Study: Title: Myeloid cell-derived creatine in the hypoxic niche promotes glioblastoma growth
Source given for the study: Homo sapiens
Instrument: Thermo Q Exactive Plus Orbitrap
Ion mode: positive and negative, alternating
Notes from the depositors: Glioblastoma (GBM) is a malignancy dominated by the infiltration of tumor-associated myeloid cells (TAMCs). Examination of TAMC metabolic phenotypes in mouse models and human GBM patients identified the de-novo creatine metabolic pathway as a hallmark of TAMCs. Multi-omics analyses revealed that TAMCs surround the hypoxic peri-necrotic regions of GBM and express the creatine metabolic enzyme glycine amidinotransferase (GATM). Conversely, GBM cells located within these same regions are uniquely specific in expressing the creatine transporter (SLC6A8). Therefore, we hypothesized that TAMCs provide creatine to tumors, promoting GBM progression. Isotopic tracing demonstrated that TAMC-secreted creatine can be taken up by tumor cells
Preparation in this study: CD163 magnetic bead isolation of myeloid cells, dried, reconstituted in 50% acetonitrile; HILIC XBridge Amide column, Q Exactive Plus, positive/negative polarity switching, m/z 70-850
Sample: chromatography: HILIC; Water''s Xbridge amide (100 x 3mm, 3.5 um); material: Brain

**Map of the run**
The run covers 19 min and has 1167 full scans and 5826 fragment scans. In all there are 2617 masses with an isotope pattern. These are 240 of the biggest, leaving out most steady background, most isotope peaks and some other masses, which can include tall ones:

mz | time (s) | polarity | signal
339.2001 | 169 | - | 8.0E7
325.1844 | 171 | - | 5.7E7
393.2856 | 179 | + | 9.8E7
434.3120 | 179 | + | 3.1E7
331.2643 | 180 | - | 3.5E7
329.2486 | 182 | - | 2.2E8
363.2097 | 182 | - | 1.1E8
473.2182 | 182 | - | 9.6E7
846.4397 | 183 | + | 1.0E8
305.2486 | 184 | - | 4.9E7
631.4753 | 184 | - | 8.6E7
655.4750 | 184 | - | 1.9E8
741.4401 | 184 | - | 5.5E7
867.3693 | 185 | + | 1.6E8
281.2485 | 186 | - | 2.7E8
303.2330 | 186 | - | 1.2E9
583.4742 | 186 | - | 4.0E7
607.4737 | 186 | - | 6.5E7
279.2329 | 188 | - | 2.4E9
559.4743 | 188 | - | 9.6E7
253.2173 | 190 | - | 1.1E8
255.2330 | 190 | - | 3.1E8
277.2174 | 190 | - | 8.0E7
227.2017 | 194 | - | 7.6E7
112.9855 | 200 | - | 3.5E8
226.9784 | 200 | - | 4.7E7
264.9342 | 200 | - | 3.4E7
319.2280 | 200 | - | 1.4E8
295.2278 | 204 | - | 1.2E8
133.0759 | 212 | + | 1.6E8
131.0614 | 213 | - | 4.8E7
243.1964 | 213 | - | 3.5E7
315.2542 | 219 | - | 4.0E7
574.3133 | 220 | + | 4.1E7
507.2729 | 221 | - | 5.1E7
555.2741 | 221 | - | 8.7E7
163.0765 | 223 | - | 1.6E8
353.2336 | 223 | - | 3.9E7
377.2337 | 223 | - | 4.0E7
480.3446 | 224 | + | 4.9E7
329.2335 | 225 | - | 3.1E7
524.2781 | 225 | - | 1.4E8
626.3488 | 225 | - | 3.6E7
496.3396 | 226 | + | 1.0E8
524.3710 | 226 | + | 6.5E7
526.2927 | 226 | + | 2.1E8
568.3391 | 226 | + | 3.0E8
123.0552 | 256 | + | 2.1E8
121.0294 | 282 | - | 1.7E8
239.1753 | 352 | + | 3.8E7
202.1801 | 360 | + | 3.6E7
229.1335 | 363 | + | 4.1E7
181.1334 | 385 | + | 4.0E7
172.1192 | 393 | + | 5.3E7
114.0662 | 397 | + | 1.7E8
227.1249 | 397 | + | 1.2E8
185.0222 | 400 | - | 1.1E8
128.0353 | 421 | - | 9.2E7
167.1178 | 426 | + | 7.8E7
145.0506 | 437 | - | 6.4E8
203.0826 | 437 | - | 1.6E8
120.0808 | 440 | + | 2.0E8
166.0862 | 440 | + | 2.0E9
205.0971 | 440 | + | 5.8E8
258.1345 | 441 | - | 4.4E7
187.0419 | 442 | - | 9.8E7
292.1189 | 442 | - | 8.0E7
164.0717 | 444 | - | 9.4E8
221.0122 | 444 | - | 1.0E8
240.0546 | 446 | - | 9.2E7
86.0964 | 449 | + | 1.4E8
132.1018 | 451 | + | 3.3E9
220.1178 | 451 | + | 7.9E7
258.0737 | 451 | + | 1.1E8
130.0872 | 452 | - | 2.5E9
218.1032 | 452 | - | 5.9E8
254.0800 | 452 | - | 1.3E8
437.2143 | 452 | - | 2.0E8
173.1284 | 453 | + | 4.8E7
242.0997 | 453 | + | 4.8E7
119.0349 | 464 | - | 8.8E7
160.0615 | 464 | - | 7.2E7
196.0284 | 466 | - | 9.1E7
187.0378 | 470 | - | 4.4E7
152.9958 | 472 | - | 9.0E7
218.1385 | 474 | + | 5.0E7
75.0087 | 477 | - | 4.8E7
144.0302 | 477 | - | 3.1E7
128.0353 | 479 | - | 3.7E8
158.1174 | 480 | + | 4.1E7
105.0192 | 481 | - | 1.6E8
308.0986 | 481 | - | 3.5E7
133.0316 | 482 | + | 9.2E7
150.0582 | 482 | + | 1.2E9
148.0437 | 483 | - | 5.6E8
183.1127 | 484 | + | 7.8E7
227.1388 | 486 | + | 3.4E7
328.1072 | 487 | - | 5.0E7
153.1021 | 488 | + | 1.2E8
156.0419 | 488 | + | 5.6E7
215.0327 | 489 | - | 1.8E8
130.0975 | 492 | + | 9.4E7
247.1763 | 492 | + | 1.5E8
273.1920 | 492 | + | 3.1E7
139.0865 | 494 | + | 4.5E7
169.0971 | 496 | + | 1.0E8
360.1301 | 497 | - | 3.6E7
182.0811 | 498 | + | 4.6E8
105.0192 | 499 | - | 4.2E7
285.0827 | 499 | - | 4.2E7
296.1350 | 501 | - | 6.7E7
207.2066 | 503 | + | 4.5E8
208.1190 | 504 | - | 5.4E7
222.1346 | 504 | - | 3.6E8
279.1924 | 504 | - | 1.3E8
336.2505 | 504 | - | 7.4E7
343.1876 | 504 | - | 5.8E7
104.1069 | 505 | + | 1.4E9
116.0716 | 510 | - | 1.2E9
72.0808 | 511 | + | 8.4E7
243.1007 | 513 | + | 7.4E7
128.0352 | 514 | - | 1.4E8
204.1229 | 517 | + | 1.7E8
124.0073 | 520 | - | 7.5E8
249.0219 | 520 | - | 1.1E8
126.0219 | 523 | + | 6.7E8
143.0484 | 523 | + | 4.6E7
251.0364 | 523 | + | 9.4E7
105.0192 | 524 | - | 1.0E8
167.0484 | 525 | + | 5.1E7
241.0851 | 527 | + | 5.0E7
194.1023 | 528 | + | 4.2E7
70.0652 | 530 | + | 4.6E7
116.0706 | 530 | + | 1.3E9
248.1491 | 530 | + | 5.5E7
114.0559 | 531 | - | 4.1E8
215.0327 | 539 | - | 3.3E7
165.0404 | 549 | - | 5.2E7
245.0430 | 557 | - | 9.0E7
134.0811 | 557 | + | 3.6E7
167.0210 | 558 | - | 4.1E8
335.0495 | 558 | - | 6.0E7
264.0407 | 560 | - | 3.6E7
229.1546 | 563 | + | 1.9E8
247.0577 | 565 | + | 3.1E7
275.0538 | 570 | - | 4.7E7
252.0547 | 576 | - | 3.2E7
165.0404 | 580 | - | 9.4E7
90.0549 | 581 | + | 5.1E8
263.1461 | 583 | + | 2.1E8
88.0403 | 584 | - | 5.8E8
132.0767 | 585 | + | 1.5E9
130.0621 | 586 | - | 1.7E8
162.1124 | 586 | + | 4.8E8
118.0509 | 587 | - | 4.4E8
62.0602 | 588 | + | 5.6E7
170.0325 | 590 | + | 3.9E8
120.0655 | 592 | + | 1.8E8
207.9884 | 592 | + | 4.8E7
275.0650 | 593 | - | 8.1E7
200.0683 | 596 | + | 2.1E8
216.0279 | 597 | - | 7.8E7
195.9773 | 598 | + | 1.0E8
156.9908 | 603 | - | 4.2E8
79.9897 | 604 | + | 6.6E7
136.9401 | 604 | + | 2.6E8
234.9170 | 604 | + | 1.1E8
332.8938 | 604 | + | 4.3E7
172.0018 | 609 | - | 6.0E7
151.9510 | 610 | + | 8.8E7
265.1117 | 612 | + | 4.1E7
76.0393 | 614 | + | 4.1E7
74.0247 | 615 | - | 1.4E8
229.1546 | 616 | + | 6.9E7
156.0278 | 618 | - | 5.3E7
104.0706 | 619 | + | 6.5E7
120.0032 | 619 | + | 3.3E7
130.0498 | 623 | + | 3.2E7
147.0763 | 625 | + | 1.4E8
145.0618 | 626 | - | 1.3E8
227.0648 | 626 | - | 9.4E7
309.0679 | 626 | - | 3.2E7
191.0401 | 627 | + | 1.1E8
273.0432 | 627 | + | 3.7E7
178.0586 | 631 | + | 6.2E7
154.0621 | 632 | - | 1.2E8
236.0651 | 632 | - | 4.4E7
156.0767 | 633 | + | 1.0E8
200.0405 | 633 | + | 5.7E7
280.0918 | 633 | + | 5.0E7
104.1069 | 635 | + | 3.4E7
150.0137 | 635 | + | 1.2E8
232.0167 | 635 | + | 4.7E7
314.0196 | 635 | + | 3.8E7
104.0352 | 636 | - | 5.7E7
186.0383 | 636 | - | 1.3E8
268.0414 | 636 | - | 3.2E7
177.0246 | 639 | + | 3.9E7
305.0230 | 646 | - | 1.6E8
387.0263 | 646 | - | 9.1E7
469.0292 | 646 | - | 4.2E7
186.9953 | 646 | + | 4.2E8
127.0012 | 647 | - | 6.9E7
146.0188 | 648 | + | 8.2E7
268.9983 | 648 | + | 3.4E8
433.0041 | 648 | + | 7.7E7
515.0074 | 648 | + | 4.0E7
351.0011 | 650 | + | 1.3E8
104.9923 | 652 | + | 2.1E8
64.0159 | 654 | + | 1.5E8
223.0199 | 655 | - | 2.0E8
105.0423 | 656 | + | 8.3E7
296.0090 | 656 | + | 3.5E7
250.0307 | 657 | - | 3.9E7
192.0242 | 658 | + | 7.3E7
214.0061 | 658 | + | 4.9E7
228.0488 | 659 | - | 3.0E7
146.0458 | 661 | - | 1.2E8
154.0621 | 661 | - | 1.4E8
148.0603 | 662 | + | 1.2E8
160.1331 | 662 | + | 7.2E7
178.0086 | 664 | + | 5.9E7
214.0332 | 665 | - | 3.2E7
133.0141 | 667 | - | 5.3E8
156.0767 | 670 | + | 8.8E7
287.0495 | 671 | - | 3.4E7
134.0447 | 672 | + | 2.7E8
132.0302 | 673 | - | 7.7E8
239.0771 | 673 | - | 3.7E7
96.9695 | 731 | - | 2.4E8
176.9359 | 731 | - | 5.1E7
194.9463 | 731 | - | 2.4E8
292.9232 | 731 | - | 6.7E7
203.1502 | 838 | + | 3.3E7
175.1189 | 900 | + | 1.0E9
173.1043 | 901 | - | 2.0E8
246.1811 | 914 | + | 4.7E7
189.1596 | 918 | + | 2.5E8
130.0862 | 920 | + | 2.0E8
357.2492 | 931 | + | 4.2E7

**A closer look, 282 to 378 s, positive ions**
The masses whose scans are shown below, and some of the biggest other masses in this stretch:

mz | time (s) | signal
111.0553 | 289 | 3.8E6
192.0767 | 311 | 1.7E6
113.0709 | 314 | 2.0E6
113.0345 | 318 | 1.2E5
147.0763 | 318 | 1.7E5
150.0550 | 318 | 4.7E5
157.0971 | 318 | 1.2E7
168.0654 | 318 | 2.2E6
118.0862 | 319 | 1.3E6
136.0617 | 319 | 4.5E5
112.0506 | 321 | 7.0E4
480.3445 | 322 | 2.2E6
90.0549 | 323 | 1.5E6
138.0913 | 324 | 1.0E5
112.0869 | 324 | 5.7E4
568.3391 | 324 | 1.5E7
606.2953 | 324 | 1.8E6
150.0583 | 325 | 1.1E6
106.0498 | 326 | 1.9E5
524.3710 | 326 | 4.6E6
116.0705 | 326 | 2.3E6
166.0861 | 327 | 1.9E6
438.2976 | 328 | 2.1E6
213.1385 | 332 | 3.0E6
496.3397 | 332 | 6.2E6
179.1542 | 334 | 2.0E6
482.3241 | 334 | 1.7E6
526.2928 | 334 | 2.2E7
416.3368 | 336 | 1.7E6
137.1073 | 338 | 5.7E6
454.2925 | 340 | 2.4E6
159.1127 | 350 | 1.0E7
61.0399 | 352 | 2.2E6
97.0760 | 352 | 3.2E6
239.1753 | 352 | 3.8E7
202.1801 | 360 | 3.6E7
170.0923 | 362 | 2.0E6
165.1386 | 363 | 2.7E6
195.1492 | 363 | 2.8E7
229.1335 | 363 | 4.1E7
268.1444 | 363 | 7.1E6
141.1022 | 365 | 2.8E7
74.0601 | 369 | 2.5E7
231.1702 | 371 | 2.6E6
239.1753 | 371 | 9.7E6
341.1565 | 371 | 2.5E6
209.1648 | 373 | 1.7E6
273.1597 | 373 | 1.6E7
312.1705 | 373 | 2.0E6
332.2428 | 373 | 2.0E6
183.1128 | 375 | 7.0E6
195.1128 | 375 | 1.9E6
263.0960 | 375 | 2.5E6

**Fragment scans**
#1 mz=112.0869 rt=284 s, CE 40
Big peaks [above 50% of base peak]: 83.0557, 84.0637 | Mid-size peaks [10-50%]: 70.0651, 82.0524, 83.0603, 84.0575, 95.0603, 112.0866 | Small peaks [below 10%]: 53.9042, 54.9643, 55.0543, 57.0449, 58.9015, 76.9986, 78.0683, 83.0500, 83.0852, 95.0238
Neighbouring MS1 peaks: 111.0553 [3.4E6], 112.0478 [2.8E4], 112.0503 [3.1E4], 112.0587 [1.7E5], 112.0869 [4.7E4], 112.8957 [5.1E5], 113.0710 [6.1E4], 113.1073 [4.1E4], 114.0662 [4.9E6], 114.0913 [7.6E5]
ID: Composition C5H10N3+; not identified further. The spectrum may be mixed.

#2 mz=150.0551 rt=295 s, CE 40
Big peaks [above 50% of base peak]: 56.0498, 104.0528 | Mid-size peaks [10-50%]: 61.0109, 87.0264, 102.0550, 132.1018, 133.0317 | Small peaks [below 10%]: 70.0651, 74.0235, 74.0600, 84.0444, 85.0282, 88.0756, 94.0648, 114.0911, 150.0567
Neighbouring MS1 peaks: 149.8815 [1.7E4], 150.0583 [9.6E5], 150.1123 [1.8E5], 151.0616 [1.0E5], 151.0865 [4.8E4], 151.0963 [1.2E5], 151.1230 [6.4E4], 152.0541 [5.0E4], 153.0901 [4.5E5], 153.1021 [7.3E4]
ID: Best ion formula, uncertain: C8H8NO2+. The call may need more than this one scan. The spectrum may be mixed.

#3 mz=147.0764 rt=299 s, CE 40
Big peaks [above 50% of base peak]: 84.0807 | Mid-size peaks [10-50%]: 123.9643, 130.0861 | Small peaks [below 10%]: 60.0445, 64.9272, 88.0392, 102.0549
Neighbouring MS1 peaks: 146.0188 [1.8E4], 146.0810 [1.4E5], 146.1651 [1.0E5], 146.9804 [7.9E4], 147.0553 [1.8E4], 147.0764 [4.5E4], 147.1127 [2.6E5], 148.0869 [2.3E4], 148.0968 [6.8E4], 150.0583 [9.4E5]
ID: C5H11N2O3+; most likely C5H10N2O3 as [M+H]+. No structure assigned. The spectrum may be mixed.

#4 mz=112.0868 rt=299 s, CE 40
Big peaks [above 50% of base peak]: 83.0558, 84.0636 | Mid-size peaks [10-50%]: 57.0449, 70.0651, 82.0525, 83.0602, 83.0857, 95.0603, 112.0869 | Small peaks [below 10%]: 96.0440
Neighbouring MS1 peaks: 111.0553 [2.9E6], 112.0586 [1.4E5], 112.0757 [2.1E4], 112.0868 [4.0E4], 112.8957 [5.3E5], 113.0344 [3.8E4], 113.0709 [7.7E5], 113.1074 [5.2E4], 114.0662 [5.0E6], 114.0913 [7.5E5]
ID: Composition C5H10N3+; not identified further. The spectrum may be mixed.

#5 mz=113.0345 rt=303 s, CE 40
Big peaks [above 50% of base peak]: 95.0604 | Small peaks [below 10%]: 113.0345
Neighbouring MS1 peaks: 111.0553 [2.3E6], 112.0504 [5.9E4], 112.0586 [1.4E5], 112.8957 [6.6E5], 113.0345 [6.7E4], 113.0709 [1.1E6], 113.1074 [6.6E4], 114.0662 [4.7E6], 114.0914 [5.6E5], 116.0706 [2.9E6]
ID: Best ion formula, uncertain: C4H5N2O2+. Some main peaks are unassigned, so the spectrum may be mixed. The spectrum may be mixed.

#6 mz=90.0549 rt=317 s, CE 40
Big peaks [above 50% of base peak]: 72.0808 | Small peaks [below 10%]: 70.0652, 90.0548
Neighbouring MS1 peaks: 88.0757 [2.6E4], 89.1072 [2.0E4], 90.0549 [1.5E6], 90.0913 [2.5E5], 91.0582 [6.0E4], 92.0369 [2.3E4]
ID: Composition C3H8NO2+; not identified further. Some main peaks are unassigned, so the spectrum may be mixed.

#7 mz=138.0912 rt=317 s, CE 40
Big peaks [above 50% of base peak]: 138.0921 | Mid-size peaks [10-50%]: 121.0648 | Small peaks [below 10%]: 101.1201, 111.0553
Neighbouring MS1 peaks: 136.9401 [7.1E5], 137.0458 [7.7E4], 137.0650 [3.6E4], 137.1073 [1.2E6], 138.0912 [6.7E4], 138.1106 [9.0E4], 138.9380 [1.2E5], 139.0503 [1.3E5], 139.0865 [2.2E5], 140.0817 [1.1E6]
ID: Composition C8H12NO+; not identified further.
Peaks:
121.0648 C8H9O+
138.0921 precursor

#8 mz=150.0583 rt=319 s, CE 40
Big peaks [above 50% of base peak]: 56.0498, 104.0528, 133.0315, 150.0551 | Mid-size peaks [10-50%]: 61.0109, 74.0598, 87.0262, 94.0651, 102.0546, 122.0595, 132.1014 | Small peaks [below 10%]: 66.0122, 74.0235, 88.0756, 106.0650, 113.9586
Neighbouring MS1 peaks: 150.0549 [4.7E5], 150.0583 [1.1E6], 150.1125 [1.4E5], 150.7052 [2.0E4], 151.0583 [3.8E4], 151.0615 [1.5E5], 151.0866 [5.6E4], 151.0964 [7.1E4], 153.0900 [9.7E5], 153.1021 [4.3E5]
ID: C5H11NO2S, seen as [M+H]+. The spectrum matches Methionine, CSCCC(N)C(=O)O (MSI level 2).
Peaks:
56.0498 C3H6N+
61.0109 C2H5S+
74.0235 C2H4NO2+
74.0598 C3H8NO+
87.0262 C4H7S+
102.0546 C4H8NO2+
104.0528 C4H10NS+
133.0315 C5H9O2S+

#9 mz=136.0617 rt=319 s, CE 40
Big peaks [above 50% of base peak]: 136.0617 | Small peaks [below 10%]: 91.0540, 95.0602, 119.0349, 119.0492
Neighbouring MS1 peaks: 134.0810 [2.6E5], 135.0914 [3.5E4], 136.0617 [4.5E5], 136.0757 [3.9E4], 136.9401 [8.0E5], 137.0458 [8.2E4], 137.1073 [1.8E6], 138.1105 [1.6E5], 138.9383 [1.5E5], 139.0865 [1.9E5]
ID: Best ion formula, uncertain: C5H6N5+. May be an in-source fragment.

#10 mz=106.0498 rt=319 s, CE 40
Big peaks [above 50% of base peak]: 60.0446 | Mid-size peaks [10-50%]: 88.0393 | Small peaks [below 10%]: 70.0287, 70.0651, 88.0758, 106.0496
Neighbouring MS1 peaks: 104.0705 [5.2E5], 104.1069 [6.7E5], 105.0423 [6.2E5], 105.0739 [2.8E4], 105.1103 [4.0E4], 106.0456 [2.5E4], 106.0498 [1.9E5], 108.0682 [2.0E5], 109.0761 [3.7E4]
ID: C3H8NO3+; most likely C3H7NO3 as [M+H]+. No structure assigned.
Peaks:
60.0446 C2H6NO+
70.0287 C3H4NO+
88.0393 C3H6NO2+
106.0496 precursor
Structure candidates for C3H7NO3 [M+H]+, most likely first:
0.41 SERINE, NC(CO)C(=O)O
0.59 other

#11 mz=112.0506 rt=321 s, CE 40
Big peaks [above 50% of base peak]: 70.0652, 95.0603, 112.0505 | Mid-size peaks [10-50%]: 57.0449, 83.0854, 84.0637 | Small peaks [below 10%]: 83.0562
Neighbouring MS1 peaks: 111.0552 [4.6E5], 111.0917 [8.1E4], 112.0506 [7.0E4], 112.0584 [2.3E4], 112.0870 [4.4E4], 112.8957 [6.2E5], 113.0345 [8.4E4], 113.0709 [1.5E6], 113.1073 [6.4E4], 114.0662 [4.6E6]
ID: By mass alone: 57.0449 C2H5N2+. No formula scored well. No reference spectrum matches.

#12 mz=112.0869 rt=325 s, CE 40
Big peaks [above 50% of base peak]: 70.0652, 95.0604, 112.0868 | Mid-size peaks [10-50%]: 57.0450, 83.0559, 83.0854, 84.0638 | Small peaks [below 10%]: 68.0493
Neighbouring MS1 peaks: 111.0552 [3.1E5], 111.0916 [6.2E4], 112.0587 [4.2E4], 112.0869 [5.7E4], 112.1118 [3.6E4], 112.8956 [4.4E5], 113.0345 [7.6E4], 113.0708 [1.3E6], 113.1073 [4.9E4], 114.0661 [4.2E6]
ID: Mass differences fit NH3 to 95.0604. Tentative formulas, best first: C5H10N3+, score 0.95. If right, neutral C5H9N3, [M+H]+. Assuming C5H10N3+: assigned ions: 95.0604 C5H7N2+, 70.0652 C4H8N+, 68.0493 C4H6N+, 57.0450 C2H5N2+. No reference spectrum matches. The spectrum may be mixed.

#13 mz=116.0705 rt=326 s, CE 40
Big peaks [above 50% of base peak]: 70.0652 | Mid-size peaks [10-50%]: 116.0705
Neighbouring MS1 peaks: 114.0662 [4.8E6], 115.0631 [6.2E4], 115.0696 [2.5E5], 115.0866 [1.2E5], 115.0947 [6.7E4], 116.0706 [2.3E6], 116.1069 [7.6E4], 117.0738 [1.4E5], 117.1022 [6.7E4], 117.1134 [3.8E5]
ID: C5H10NO2+; most likely C5H9NO2 as [M+H]+. No structure assigned.
Peaks:
70.0652 C4H8N+
116.0705 precursor
Structure candidates for C5H9NO2 [M+H]+, most likely first:
0.36 Proline, O=C(O)C1CCCN1
0.64 other

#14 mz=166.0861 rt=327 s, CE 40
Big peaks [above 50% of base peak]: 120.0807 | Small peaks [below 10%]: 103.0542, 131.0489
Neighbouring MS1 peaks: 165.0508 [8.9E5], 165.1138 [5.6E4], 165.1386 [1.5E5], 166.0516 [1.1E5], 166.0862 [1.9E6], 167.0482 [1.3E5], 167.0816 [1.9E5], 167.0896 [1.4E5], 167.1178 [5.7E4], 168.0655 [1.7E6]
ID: Composition C9H12NO2+; not identified further.
Peaks:
103.0542 C8H7+
120.0807 C8H10N+

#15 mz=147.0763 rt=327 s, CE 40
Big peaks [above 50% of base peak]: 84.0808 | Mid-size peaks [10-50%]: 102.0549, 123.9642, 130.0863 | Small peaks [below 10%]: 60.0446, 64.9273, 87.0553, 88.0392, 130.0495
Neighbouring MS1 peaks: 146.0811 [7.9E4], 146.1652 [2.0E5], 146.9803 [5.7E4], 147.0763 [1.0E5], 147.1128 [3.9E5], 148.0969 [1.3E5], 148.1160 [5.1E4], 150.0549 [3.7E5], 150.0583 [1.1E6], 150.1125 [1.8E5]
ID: Composition C5H11N2O3+; not identified further. The spectrum may be mixed.

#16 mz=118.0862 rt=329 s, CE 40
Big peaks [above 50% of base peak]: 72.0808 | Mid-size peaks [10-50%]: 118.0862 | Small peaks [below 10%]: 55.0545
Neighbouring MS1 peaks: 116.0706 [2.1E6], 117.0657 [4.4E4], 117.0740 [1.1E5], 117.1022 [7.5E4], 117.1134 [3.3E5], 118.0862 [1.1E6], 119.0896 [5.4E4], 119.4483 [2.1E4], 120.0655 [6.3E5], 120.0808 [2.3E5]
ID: Composition C5H12NO2+; not identified further. Likely class: Carboxylic acids and derivatives.
Peaks:
55.0545 C4H7+
72.0808 C4H10N+
118.0862 precursor

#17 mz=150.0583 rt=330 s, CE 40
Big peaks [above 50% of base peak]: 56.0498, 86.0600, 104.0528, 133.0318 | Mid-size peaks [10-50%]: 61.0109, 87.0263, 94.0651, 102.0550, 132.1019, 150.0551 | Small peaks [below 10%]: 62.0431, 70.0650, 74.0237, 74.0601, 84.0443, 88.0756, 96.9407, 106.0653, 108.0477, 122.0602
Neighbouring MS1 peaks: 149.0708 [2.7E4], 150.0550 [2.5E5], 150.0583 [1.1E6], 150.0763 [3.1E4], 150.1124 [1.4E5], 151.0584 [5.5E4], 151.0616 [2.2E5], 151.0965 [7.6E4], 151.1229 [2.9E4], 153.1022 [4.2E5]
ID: Tentative: Methionine (C5H11NO2S, [M+H]+), OC(=O)C(N)CCSC, or a close isomer.
Peaks:
56.0498 C3H6N+
61.0109 C2H5S+
74.0237 C2H4NO2+
74.0601 C3H8NO+
84.0443 C4H6NO+
87.0263 C4H7S+
102.0550 C4H8NO2+
104.0528 C4H10NS+
133.0318 C5H9O2S+

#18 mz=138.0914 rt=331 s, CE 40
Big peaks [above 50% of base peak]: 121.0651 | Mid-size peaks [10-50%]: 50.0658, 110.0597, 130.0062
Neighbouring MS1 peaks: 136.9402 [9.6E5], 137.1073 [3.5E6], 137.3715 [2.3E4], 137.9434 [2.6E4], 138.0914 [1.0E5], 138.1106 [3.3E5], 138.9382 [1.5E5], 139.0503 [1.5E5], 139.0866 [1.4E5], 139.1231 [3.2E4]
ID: C8H12NO+; most likely C8H11NO as [M+H]+. No structure assigned. The spectrum may be mixed.
Peaks:
110.0597 C6H8NO+
121.0651 C8H9O+
Structure candidates for C8H11NO [M+H]+, most likely first:
0.30 Tyramine, NCCc1ccc(O)cc1
0.04 2-(6-aminocyclohexa-2,4-dien-1-ylidene)ethanol, NC1C=CC=CC1=CCO
0.66 other

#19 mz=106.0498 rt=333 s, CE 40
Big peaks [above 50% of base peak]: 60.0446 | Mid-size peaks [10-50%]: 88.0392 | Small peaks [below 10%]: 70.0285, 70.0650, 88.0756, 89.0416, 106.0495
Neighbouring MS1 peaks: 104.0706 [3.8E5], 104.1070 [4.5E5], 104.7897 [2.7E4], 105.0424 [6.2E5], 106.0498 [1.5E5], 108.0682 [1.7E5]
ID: C3H8NO3+; most likely C3H7NO3 as [M+H]+. No structure assigned. Likely class: Carboxylic acids and derivatives.
Peaks:
60.0446 C2H6NO+
88.0392 C3H6NO2+
106.0495 precursor
Structure candidates for C3H7NO3 [M+H]+, most likely first:
0.46 SERINE, NC(CO)C(=O)O
0.54 other

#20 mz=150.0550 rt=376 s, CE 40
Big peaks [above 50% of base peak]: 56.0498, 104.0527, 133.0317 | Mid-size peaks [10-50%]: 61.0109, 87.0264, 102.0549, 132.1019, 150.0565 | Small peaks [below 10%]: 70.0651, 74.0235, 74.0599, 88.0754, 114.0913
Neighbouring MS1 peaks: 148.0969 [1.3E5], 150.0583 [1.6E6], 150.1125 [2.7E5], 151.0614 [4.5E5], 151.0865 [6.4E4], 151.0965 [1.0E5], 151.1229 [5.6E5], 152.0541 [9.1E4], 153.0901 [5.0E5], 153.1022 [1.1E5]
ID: Composition C8H8NO2+; not identified further. May be an in-source fragment. The spectrum may be mixed.

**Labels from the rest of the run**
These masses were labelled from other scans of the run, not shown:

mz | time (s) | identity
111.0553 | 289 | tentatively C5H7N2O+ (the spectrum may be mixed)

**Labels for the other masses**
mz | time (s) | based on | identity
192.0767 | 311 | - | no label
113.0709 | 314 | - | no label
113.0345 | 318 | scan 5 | tentatively C4H5N2O2+ (the spectrum may be mixed)
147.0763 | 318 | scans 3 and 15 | probably C5H10N2O3 [M+H]+ (the spectrum may be mixed)
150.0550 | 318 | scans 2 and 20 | tentatively C8H8NO2+ (the spectrum may be mixed)
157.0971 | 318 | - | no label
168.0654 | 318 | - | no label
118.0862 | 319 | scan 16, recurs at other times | C5H12NO2+ (perhaps background, or a peak's tail)
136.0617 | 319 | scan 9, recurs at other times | tentatively C5H6N5+ (perhaps background, or a peak's tail)
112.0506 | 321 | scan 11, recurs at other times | no label (perhaps background, or a peak's tail)
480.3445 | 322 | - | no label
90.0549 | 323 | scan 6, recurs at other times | probably C3H8NO2+ (the spectrum may be mixed) (perhaps background, or a peak's tail)
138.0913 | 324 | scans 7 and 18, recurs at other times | probably C8H11NO [M+H]+ (the spectrum may be mixed) (perhaps background, or a peak's tail)
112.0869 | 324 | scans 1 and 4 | probably C5H10N3+ (the spectrum may be mixed)
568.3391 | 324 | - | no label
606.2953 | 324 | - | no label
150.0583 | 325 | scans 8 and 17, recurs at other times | putatively Methionine, C5H11NO2S [M+H]+ (perhaps background, or a peak's tail)
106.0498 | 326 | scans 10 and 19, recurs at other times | probably C3H7NO3 [M+H]+ (perhaps background, or a peak's tail)
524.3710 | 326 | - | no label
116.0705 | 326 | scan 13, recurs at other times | probably C5H9NO2 [M+H]+ (perhaps background, or a peak's tail)
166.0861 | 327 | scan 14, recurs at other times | C9H12NO2+ (perhaps background, or a peak's tail)
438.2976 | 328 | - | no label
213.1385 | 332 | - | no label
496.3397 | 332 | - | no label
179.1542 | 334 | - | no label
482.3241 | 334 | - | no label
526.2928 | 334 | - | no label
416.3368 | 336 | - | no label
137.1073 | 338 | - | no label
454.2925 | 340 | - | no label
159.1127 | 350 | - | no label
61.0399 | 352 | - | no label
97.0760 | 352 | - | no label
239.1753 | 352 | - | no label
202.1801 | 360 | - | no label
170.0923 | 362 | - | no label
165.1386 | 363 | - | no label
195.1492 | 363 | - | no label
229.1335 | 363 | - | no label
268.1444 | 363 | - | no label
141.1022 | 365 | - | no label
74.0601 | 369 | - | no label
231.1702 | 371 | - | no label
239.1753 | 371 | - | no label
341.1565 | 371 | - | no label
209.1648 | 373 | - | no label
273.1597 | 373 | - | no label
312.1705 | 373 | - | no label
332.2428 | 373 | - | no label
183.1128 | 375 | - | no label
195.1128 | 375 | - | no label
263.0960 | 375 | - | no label